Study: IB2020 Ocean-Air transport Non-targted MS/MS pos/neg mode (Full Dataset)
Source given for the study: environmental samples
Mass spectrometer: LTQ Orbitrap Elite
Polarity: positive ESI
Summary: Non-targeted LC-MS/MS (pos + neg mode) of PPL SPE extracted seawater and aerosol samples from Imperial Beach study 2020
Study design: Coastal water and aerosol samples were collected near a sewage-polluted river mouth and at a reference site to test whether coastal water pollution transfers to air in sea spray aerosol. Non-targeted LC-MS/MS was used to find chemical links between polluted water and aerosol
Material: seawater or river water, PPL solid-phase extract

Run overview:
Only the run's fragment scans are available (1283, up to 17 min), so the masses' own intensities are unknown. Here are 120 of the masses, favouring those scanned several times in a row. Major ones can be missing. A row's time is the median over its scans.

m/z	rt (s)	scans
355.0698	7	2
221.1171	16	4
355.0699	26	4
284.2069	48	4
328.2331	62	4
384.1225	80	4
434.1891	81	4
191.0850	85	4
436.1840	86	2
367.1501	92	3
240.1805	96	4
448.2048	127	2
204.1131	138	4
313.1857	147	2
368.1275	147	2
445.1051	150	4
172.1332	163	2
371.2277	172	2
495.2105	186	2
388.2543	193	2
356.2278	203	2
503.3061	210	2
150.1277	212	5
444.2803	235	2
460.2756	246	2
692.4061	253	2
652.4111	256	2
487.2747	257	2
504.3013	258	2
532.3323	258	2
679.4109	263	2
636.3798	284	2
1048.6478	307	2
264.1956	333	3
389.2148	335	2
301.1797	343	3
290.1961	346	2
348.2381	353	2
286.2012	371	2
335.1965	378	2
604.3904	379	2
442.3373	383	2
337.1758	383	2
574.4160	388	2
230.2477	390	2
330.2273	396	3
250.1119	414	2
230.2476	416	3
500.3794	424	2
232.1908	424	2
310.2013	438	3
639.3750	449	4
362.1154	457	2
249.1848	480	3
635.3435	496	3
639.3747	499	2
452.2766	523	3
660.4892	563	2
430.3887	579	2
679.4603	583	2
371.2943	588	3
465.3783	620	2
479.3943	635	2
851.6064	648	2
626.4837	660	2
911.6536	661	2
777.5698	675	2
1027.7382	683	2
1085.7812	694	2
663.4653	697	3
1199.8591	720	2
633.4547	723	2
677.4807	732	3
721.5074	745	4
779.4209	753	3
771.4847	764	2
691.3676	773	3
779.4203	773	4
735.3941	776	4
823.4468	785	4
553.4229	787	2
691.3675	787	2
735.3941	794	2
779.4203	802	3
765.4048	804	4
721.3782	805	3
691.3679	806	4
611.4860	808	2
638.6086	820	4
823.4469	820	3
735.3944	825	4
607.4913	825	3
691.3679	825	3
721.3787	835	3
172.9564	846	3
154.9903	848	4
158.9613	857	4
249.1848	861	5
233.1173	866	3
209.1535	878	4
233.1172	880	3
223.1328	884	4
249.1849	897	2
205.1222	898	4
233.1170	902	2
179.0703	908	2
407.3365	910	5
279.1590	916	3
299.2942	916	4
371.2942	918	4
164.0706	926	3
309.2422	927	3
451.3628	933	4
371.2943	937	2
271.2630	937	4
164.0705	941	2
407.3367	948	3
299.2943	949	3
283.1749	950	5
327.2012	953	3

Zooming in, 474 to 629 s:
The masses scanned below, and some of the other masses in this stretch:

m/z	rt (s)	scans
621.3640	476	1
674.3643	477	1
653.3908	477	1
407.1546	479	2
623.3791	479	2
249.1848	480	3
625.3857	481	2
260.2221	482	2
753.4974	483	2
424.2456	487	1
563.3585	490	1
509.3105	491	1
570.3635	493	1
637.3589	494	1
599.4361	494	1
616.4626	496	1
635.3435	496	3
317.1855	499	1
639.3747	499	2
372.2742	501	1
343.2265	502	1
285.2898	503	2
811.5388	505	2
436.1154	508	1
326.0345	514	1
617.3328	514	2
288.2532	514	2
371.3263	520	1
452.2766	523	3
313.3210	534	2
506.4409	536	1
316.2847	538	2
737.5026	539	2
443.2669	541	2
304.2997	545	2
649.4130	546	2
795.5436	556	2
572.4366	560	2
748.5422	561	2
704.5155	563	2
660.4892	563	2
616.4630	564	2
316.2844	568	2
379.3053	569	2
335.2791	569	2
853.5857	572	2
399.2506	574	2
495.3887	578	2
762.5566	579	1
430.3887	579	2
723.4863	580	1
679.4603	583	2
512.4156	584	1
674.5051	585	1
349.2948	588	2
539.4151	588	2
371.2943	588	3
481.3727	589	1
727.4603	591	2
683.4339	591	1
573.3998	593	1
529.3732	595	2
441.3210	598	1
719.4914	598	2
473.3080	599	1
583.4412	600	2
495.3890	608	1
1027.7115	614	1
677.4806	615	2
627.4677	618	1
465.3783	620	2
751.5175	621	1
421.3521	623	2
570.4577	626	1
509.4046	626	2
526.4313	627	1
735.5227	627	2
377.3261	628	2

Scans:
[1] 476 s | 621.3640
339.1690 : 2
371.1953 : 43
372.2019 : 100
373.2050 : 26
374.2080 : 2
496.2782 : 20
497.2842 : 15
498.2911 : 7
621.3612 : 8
C35H49N4O6+; most likely C35H48N4O6 as [M+H]+. No structure assigned. Class: Tetrapyrroles and derivatives.
Chance of each structure for C35H48N4O6 [M+H]+:
- CCC1=C(C)C(Cc2[nH]c(C=C3N=C(CC4NC(=O)C(C)C4CC)C(C)=C3CCC(=O)OC)c(CCC(=O)OC)c2C)NC1=O (in silico), p=18%
- something else, p=82%
Peaks:
- 621.3612 = C35H49N4O6+ precursor
- 496.2782 = C28H38N3O5+
- 372.2019 = C21H28N2O4+•
- 371.1953 = C21H27N2O4+

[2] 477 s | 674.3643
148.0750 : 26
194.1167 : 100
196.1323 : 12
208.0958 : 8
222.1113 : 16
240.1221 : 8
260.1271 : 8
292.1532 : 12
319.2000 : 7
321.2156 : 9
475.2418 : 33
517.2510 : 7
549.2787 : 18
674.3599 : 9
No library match. Ranked ion formulas (unconfirmed): C35H52N3O10+ 0.25.

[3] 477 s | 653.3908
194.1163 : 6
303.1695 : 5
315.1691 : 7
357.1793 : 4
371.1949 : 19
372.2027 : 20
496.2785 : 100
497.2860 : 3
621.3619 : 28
C36H53N4O7+; most likely C36H52N4O7 as [M+H]+. No structure assigned.
Peaks:
- 621.3619 = C35H49N4O6+ (loss of CH4O)
- 496.2785 = C28H38N3O5+
- 372.2027 = C21H28N2O4+•
- 371.1949 = C21H27N2O4+
- 315.1691 = C18H23N2O3+
- 303.1695 = C17H23N2O3+
- 194.1163 = C11H16NO2+

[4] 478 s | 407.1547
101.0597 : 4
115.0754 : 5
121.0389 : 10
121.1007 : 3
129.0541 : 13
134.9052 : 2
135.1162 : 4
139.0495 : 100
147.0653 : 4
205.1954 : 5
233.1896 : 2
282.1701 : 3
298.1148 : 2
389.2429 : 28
Ion formula probably C17H27O11+. This ion alone may not settle the call.

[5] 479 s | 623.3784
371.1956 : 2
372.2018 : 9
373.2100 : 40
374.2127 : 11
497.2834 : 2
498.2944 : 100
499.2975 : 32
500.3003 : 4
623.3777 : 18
Ion formula probably C35H51N4O6+.
Peaks:
- 623.3777 = C35H51N4O6+ precursor
- 498.2944 = C28H40N3O5+
- 373.2100 = C21H29N2O4+

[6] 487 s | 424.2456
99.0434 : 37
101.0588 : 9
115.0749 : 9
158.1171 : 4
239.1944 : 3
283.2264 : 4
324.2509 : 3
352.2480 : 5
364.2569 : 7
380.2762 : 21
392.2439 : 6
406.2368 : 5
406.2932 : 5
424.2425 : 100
C19H39NO7P+; most likely C19H38NO7P as [M+H]+. No structure assigned. Class: Glycerophospholipids. This scan alone may not settle the call.
Peaks:
- 424.2425 = C19H39NO7P+ precursor
- 324.2509 = C19H34NO3+
- 283.2264 = C17H31O3+
- 158.1171 = C8H16NO2+
- 115.0749 = C6H11O2+
- 101.0588 = C5H9O2+
- 99.0434 = C5H7O2+

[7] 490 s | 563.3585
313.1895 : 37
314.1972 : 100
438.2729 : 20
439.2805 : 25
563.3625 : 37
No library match. Ranked ion formulas (unconfirmed): C33H47N4O4+ 0.12.

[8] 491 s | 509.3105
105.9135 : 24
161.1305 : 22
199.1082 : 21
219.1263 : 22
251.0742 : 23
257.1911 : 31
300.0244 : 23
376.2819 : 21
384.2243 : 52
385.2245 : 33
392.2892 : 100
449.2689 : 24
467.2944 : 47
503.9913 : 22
Ion formula probably C28H45O8+. This scan alone may not settle the call.

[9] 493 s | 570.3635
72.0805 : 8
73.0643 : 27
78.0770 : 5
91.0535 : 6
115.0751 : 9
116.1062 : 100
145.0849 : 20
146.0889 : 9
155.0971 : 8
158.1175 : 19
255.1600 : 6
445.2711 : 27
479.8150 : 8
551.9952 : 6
Ion formula probably C30H52NO9+.
Chance of each structure for C30H51NO9 [M+H]+:
- CCC1OC(=O)C(C)C(=O)C(C)C(OC2OC(C)CC(N(C)C)C2O)C(C)(OC)CC(C)C(=O)C(C)=CC1(C)O, p=16%
- something else, p=84%
Peaks:
- 158.1175 = C8H16NO2+
- 145.0849 = C7H13O3+
- 116.1062 = C6H14NO+
- 115.0751 = C6H11O2+
- 91.0535 = C7H7+
- 73.0643 = C4H9O+
- 72.0805 = C4H10N+

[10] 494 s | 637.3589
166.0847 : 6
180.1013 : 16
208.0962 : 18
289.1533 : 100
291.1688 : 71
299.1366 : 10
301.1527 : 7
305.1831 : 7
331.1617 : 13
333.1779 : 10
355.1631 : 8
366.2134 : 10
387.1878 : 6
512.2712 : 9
C35H49N4O7+; most likely C35H48N4O7 as [M+H]+. No structure assigned. Class: Tetrapyrroles and derivatives.
Peaks:
- 366.2134 = C19H30N2O5+•
- 355.1631 = C20H23N2O4+
- 331.1617 = C15H25NO7+•
- 301.1527 = C17H21N2O3+
- 291.1688 = C16H23N2O3+
- 289.1533 = C16H21N2O3+
- 208.0962 = C11H14NO3+
- 180.1013 = C10H14NO2+
- 166.0847 = C9H12NO2+

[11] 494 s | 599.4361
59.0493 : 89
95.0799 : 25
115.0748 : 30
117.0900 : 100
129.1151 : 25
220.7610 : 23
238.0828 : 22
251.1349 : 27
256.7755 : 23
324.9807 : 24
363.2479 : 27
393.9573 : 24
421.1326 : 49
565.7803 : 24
Likely PPG (10), CC(O)COC(C)COC(C)COC(C)COC(C)COC(C)COC(C)COC(C)COC(C)COC(C)CO (C30H62O11, [M+H]+).

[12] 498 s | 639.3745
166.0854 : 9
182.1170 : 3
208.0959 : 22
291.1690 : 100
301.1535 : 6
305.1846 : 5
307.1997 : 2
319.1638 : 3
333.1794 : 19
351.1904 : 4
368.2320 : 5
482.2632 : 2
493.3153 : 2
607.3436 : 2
Ion formula probably C35H51N4O7+. This ion alone may not settle the call.
Peaks:
- 368.2320 = C22H30N3O2+
- 333.1794 = C18H25N2O4+
- 305.1846 = C17H25N2O3+
- 301.1535 = C17H21N2O3+
- 291.1690 = C16H23N2O3+
- 208.0959 = C11H14NO3+
- 166.0854 = C9H12NO2+

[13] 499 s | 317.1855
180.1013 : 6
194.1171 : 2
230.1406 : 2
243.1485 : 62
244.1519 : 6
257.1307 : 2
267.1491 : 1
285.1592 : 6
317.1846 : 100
Tentatively CCC1=C(C)C(=O)NC1=Cc1[nH]c(C)c(CCC(=O)OC)c1C or a related isomer (C18H24N2O3, [M+H]+). Class: Tetrapyrroles and derivatives.
Chance of each structure for C18H24N2O3 [M+H]+:
- CCC1=C(C)C(=O)NC1=Cc1[nH]c(C)c(CCC(=O)OC)c1C, p=14%
- CCC1=C(C)C(=O)NC1=Cc1[nH]c(C)c(C)c1CCC(=O)OC, p=4%
- something else, p=82%
Peaks:
- 317.1846 = C18H25N2O3+ precursor
- 285.1592 = C17H21N2O2+ (loss of CH4O)
- 243.1485 = C15H19N2O+ (loss of C3H6O2)
- 180.1013 = C10H14NO2+

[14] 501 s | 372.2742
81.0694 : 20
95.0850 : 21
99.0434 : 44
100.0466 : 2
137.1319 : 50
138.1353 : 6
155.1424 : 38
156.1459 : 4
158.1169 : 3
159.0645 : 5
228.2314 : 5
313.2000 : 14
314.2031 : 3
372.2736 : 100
Ion formula probably C20H38NO5+.
Peaks:
- 372.2736 = C20H38NO5+ precursor
- 313.2000 = C17H29O5+ (loss of C3H9N)
- 228.2314 = C14H30NO+
- 159.0645 = C7H11O4+
- 158.1169 = C8H16NO2+
- 155.1424 = C10H19O+
- 137.1319 = C10H17+
- 99.0434 = C5H7O2+
- 95.0850 = C7H11+
- 81.0694 = C6H9+

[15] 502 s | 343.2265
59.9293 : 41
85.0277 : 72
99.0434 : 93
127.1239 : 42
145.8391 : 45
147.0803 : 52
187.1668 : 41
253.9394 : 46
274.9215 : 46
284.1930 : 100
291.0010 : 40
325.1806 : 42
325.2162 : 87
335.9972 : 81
Ion formula C22H31O3+; adduct and structure open.

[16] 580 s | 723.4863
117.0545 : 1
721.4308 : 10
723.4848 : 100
Ion formula C35H72NaO13+; adduct and structure open. This ion alone may not settle the call.

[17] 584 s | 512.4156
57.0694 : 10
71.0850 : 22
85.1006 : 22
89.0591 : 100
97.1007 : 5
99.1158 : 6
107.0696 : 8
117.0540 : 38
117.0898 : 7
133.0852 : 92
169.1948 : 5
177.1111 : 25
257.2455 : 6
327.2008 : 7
Tentatively Dodecylheptaglycol, CCCCCCCCCCCCOCCOCCOCCOCCOCCOCCOCCO or a related isomer (C26H54O8, [M+NH4]+). Class: Organooxygen compounds.
Peaks:
- 327.2008 = C14H31O8+
- 257.2455 = C16H33O2+
- 177.1111 = C8H17O4+
- 169.1948 = C12H25+
- 133.0852 = C6H13O3+
- 117.0898 = C6H13O2+
- 117.0540 = C5H9O3+
- 107.0696 = C4H11O3+
- 99.1158 = C7H15+
- 97.1007 = C7H13+
- 89.0591 = C4H9O2+
- 85.1006 = C6H13+
- 71.0850 = C5H11+
- 57.0694 = C4H9+

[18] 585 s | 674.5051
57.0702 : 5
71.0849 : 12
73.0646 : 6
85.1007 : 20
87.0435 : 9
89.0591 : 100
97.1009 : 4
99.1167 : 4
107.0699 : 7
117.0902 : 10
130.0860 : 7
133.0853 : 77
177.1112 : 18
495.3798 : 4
Tentatively CCCCCCCCCCCOCCOCCOCCOCCOCCOCCOCCOCCOCCOCCOCCO or a related isomer (C33H68O12, [M+NH4]+). Class: Organooxygen compounds.
Peaks:
- 177.1112 = C8H17O4+
- 133.0853 = C6H13O3+
- 117.0902 = C6H13O2+
- 107.0699 = C4H11O3+
- 97.1009 = C7H13+
- 89.0591 = C4H9O2+
- 87.0435 = C4H7O2+
- 85.1007 = C6H13+
- 73.0646 = C4H9O+
- 71.0849 = C5H11+
- 57.0702 = C4H9+

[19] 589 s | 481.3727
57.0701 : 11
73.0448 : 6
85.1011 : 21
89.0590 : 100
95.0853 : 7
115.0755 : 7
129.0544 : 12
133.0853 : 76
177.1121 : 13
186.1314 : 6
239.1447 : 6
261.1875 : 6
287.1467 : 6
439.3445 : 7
C25H53O8+; most likely C25H52O8 as [M+H]+. No structure assigned. Class: Organooxygen compounds. This scan alone may not settle the call.
Peaks:
- 177.1121 = C8H17O4+
- 133.0853 = C6H13O3+
- 129.0544 = C6H9O3+
- 115.0755 = C6H11O2+
- 95.0853 = C7H11+
- 89.0590 = C4H9O2+
- 85.1011 = C6H13+
- 57.0701 = C4H9+

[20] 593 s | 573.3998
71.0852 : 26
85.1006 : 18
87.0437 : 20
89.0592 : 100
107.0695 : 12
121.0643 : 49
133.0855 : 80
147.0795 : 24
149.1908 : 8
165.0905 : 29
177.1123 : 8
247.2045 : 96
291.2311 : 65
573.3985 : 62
Tentatively CCCCCCCCCc1ccc(OCCOCCOCCOCCOCCOCCOCCOCCO)cc1 or a related isomer (C31H56O9, [M+H]+). Class: Phenol ethers.
Chance of each structure for C31H56O9 [M+H]+:
- CCCCCCCCCc1ccc(OCCOCCOCCOCCOCCOCCOCCOCCO)cc1, p=36%
- CCCCCCC(C)(C)c1ccc(OCCOCCOCCOCCOCCOCCOCCOCCO)cc1, p=4%
- CCCCC(CCCC)c1ccc(OCCOCCOCCOCCOCCOCCOCCOCCO)cc1, p=3%
- something else, p=57%
Peaks:
- 573.3985 = C31H57O9+ precursor
- 291.2311 = C19H31O2+
- 247.2045 = C17H27O+
- 165.0905 = C10H13O2+
- 147.0795 = C10H11O+
- 121.0643 = C8H9O+
- 107.0695 = C4H11O3+
- 87.0437 = C4H7O2+
- 85.1006 = C6H13+
- 71.0852 = C5H11+

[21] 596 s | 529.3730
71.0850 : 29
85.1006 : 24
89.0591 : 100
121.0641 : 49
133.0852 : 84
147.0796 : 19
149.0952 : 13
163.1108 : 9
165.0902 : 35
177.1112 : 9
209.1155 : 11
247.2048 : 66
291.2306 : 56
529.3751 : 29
C29H53O8+; most likely C29H52O8 as [M+H]+. No structure assigned.
Chance of each structure for C29H52O8 [M+H]+:
- CCCCCCCCCc1ccc(OCCOCCOCCOCCOCCOCCOCCO)cc1, p=22%
- CCCCCCC(C)(C)c1ccc(OCCOCCOCCOCCOCCOCCOCCO)cc1, p=15%
- something else, p=63%
Peaks:
- 529.3751 = C29H53O8+ precursor
- 291.2306 = C19H31O2+
- 247.2048 = C17H27O+
- 209.1155 = C12H17O3+
- 165.0902 = C10H13O2+
- 163.1108 = C11H15O+
- 149.0952 = C10H13O+
- 147.0796 = C10H11O+
- 121.0641 = C8H9O+
- 85.1006 = C6H13+
- 71.0850 = C5H11+

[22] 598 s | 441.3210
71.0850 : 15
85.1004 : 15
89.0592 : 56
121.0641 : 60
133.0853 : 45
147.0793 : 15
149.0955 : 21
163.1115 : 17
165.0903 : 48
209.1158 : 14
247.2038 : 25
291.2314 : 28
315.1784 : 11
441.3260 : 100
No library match. Ranked ion formulas (unconfirmed): C25H45O6+ 0.85. If right, neutral C25H44O6, [M+H]+. Under C25H45O6+: fragment formulas: 315.1784 C16H27O6+, 291.2314 C19H31O2+, 247.2038 C17H27O+, 209.1158 C12H17O3+, 165.0903 C10H13O2+, 163.1115 C11H15O+, 149.0955 C10H13O+, 147.0793 C10H11O+, 121.0641 C8H9O+, 85.1004 C6H13+, 71.0850 C5H11+.

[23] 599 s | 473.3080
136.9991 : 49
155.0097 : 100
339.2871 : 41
Tentatively CCCCCCCCCCOCCOCCOCCOCCOCCOCC(=O)OC or a related isomer (C23H46O8, [M+Na]+). Class: Carboxylic acids and derivatives. This ion alone may not settle the call.
Peaks:
- 339.2871 = C21H39O3+

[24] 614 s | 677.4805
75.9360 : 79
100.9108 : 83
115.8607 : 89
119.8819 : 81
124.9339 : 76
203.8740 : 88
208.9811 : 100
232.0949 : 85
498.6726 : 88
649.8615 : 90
Ion formula C34H70NaO11+; adduct and structure open. This ion alone may not settle the call. Some main peaks are unassigned, so the spectrum may be mixed.

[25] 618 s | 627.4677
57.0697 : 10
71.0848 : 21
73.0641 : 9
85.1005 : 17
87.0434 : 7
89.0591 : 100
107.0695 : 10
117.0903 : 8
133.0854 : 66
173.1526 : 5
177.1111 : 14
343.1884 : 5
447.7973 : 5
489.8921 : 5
Tentatively CCCCCCCCCCCCOCCOCCOCCOCCOCCOCCOCCOCCOCCOCCO or a related isomer (C32H66O11, [M+H]+). Class: Organooxygen compounds.
Chance of each structure for C32H66O11 [M+H]+:
- CCCCCCCCCCCCOCCOCCOCCOCCOCCOCCOCCOCCOCCOCCO, p=49%
- something else, p=51%
Peaks:
- 177.1111 = C8H17O4+
- 173.1526 = C10H21O2+
- 133.0854 = C6H13O3+
- 117.0903 = C6H13O2+
- 107.0695 = C4H11O3+
- 89.0591 = C4H9O2+
- 87.0434 = C4H7O2+
- 85.1005 = C6H13+
- 73.0641 = C4H9O+
- 71.0848 = C5H11+
- 57.0697 = C4H9+

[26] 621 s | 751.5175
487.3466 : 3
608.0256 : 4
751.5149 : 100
Ion formula C37H76NaO13+; adduct and structure open. This ion alone may not settle the call.

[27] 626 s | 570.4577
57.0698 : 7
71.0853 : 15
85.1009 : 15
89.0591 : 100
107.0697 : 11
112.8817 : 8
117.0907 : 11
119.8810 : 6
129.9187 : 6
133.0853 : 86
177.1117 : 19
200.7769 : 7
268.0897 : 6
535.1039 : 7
C29H64NO9+; most likely C29H60O9 as [M+NH4]+. No structure assigned. Class: Organooxygen compounds.
Chance of each structure for C29H60O9 [M+NH4]+:
- CCCCCCCCCCCCCOCCOCCOCCOCCOCCOCCOCCOCCO, p=12%
- CCCCCCCCCCCC(C)OCCOCCOCCOCCOCCOCCOCCOCCO, p=10%
- CCCCCCCCCCOCCOCCOCCOCCOCCOCCOCCOCCOC(C)C, p=5%
- CC(C)CCCCCCCCCCOCCOCCOCCOCCOCCOCCOCCOCCO, p=3%
- something else, p=70%
Peaks:
- 177.1117 = C8H17O4+
- 133.0853 = C6H13O3+
- 117.0907 = C6H13O2+
- 107.0697 = C4H11O3+
- 89.0591 = C4H9O2+
- 85.1009 = C6H13+
- 71.0853 = C5H11+
- 57.0698 = C4H9+

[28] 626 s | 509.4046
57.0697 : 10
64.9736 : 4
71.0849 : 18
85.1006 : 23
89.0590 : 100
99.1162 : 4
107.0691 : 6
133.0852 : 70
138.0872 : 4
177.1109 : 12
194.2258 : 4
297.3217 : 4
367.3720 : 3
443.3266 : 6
C27H57O8+; most likely C27H56O8 as [M+H]+. No structure assigned. Class: Organooxygen compounds.
Peaks:
- 107.0691 = C4H11O3+
- 85.1006 = C6H13+
- 71.0849 = C5H11+
- 57.0697 = C4H9+

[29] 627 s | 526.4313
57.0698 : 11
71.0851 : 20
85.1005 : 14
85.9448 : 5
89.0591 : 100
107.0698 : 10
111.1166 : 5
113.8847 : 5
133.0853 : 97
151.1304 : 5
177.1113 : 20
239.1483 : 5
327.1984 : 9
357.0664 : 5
Appears at about the same time as scan 28, and together they fit one molecule, C27H56O8, as [M+H]+ there and [M+NH4]+ here. Tentatively CCCCCCCCCCCCCOCCOCCOCCOCCOCCOCCOCCO or a related isomer (C27H56O8, [M+NH4]+). Class: Organooxygen compounds.
Peaks:
- 239.1483 = C10H23O6+
- 111.1166 = C8H15+
- 107.0698 = C4H11O3+
- 85.1005 = C6H13+
- 71.0851 = C5H11+
- 57.0698 = C4H9+

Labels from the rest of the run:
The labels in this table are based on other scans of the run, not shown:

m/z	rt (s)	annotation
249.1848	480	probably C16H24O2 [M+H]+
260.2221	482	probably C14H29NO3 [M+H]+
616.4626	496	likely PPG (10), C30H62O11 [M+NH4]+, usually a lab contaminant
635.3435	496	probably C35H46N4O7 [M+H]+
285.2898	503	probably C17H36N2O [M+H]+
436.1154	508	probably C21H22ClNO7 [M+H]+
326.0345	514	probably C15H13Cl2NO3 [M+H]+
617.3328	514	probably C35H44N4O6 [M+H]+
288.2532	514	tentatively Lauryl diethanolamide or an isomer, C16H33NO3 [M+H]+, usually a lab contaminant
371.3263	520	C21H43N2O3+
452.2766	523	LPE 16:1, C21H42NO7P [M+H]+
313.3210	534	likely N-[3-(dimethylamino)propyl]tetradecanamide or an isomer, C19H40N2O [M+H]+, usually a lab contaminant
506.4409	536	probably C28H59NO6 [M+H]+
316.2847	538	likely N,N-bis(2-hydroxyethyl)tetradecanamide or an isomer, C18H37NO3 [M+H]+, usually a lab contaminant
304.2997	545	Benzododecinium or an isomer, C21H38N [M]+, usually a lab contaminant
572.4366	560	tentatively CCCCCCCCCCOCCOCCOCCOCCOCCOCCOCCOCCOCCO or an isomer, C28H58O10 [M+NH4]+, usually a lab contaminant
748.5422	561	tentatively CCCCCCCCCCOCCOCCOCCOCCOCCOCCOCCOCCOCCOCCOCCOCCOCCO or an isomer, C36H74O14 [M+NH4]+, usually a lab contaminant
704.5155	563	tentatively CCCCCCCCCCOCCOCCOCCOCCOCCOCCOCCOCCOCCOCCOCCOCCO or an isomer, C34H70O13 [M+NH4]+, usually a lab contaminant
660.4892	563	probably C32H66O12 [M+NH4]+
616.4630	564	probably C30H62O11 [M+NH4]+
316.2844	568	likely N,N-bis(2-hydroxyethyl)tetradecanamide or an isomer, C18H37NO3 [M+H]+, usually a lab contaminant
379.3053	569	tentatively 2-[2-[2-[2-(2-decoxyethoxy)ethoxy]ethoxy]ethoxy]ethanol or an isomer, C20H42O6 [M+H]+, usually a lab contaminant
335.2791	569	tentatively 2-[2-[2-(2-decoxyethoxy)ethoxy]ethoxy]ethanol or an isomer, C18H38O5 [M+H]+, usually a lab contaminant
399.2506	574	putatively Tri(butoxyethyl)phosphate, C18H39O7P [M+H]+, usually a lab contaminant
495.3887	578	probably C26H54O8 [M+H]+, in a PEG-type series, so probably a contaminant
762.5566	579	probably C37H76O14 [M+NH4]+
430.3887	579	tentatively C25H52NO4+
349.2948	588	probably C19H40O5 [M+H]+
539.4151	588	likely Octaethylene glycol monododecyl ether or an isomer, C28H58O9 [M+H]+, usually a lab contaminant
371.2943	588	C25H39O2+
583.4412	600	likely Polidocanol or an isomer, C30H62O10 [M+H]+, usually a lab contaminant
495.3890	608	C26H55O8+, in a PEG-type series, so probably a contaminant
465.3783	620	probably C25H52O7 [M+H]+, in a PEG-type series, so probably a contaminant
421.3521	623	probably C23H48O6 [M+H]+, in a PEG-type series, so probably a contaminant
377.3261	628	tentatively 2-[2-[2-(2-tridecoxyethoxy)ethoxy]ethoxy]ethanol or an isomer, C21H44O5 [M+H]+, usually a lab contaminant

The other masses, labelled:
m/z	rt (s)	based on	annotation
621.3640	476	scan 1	probably C35H48N4O6 [M+H]+
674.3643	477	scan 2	unknown
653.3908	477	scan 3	probably C36H52N4O7 [M+H]+
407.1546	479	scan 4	tentatively C17H27O11+
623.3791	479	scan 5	tentatively C35H51N4O6+
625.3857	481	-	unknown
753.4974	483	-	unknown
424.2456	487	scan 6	probably C19H38NO7P [M+H]+
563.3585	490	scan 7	unknown
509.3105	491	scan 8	tentatively C28H45O8+
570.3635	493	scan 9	tentatively C30H52NO9+
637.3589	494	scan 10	probably C35H48N4O7 [M+H]+
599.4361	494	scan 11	likely PPG (10), C30H62O11 [M+H]+, usually a lab contaminant
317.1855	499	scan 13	tentatively CCC1=C(C)C(=O)NC1=Cc1[nH]c(C)c(CCC(=O)OC)c1C or an isomer, C18H24N2O3 [M+H]+
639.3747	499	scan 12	tentatively C35H51N4O7+
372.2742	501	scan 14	tentatively C20H38NO5+
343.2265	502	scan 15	probably C22H31O3+
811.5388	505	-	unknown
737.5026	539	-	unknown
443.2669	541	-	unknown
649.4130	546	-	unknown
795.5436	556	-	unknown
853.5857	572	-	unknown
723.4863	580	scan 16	probably C35H72NaO13+
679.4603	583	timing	probably [M+Na]+ of the molecule that gives 674.5051 (C33H68O12), usually a lab contaminant
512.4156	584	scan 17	tentatively Dodecylheptaglycol or an isomer, C26H54O8 [M+NH4]+, usually a lab contaminant
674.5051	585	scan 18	tentatively CCCCCCCCCCCOCCOCCOCCOCCOCCOCCOCCOCCOCCOCCOCCO or an isomer, C33H68O12 [M+NH4]+, usually a lab contaminant
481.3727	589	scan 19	probably C25H52O8 [M+H]+
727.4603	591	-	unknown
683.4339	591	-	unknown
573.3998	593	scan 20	tentatively CCCCCCCCCc1ccc(OCCOCCOCCOCCOCCOCCOCCOCCO)cc1 or an isomer, C31H56O9 [M+H]+, usually a lab contaminant
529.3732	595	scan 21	probably C29H52O8 [M+H]+
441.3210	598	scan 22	unknown
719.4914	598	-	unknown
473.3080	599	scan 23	tentatively CCCCCCCCCCOCCOCCOCCOCCOCCOCC(=O)OC or an isomer, C23H46O8 [M+Na]+, usually a lab contaminant
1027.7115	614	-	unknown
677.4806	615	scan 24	probably C34H70NaO11+ (the spectrum may be mixed)
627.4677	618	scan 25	tentatively CCCCCCCCCCCCOCCOCCOCCOCCOCCOCCOCCOCCOCCOCCO or an isomer, C32H66O11 [M+H]+, usually a lab contaminant
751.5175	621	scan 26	probably C37H76NaO13+
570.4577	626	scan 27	probably C29H60O9 [M+NH4]+
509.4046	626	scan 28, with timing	probably [M+H]+ of the molecule that gives 526.4313 (tentatively CCCCCCCCCCCCCOCCOCCOCCOCCOCCOCCOCCO or an isomer), usually a lab contaminant
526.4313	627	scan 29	tentatively CCCCCCCCCCCCCOCCOCCOCCOCCOCCOCCOCCO or an isomer, C27H56O8 [M+NH4]+, usually a lab contaminant
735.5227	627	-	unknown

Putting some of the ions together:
- At 585 s, 2 masses probably come from one molecule, tentatively CCCCCCCCCCCOCCOCCOCCOCCOCCOCCOCCOCCOCCOCCOCCO or an isomer (C33H68O12), usually a lab contaminant: 674.5051 [M+NH4]+ and 679.4603 [M+Na]+.
- At 627 s, 2 masses probably come from one molecule, tentatively CCCCCCCCCCCCCOCCOCCOCCOCCOCCOCCOCCO or an isomer (C27H56O8), usually a lab contaminant: 526.4313 [M+NH4]+ and 509.4046 [M+H]+.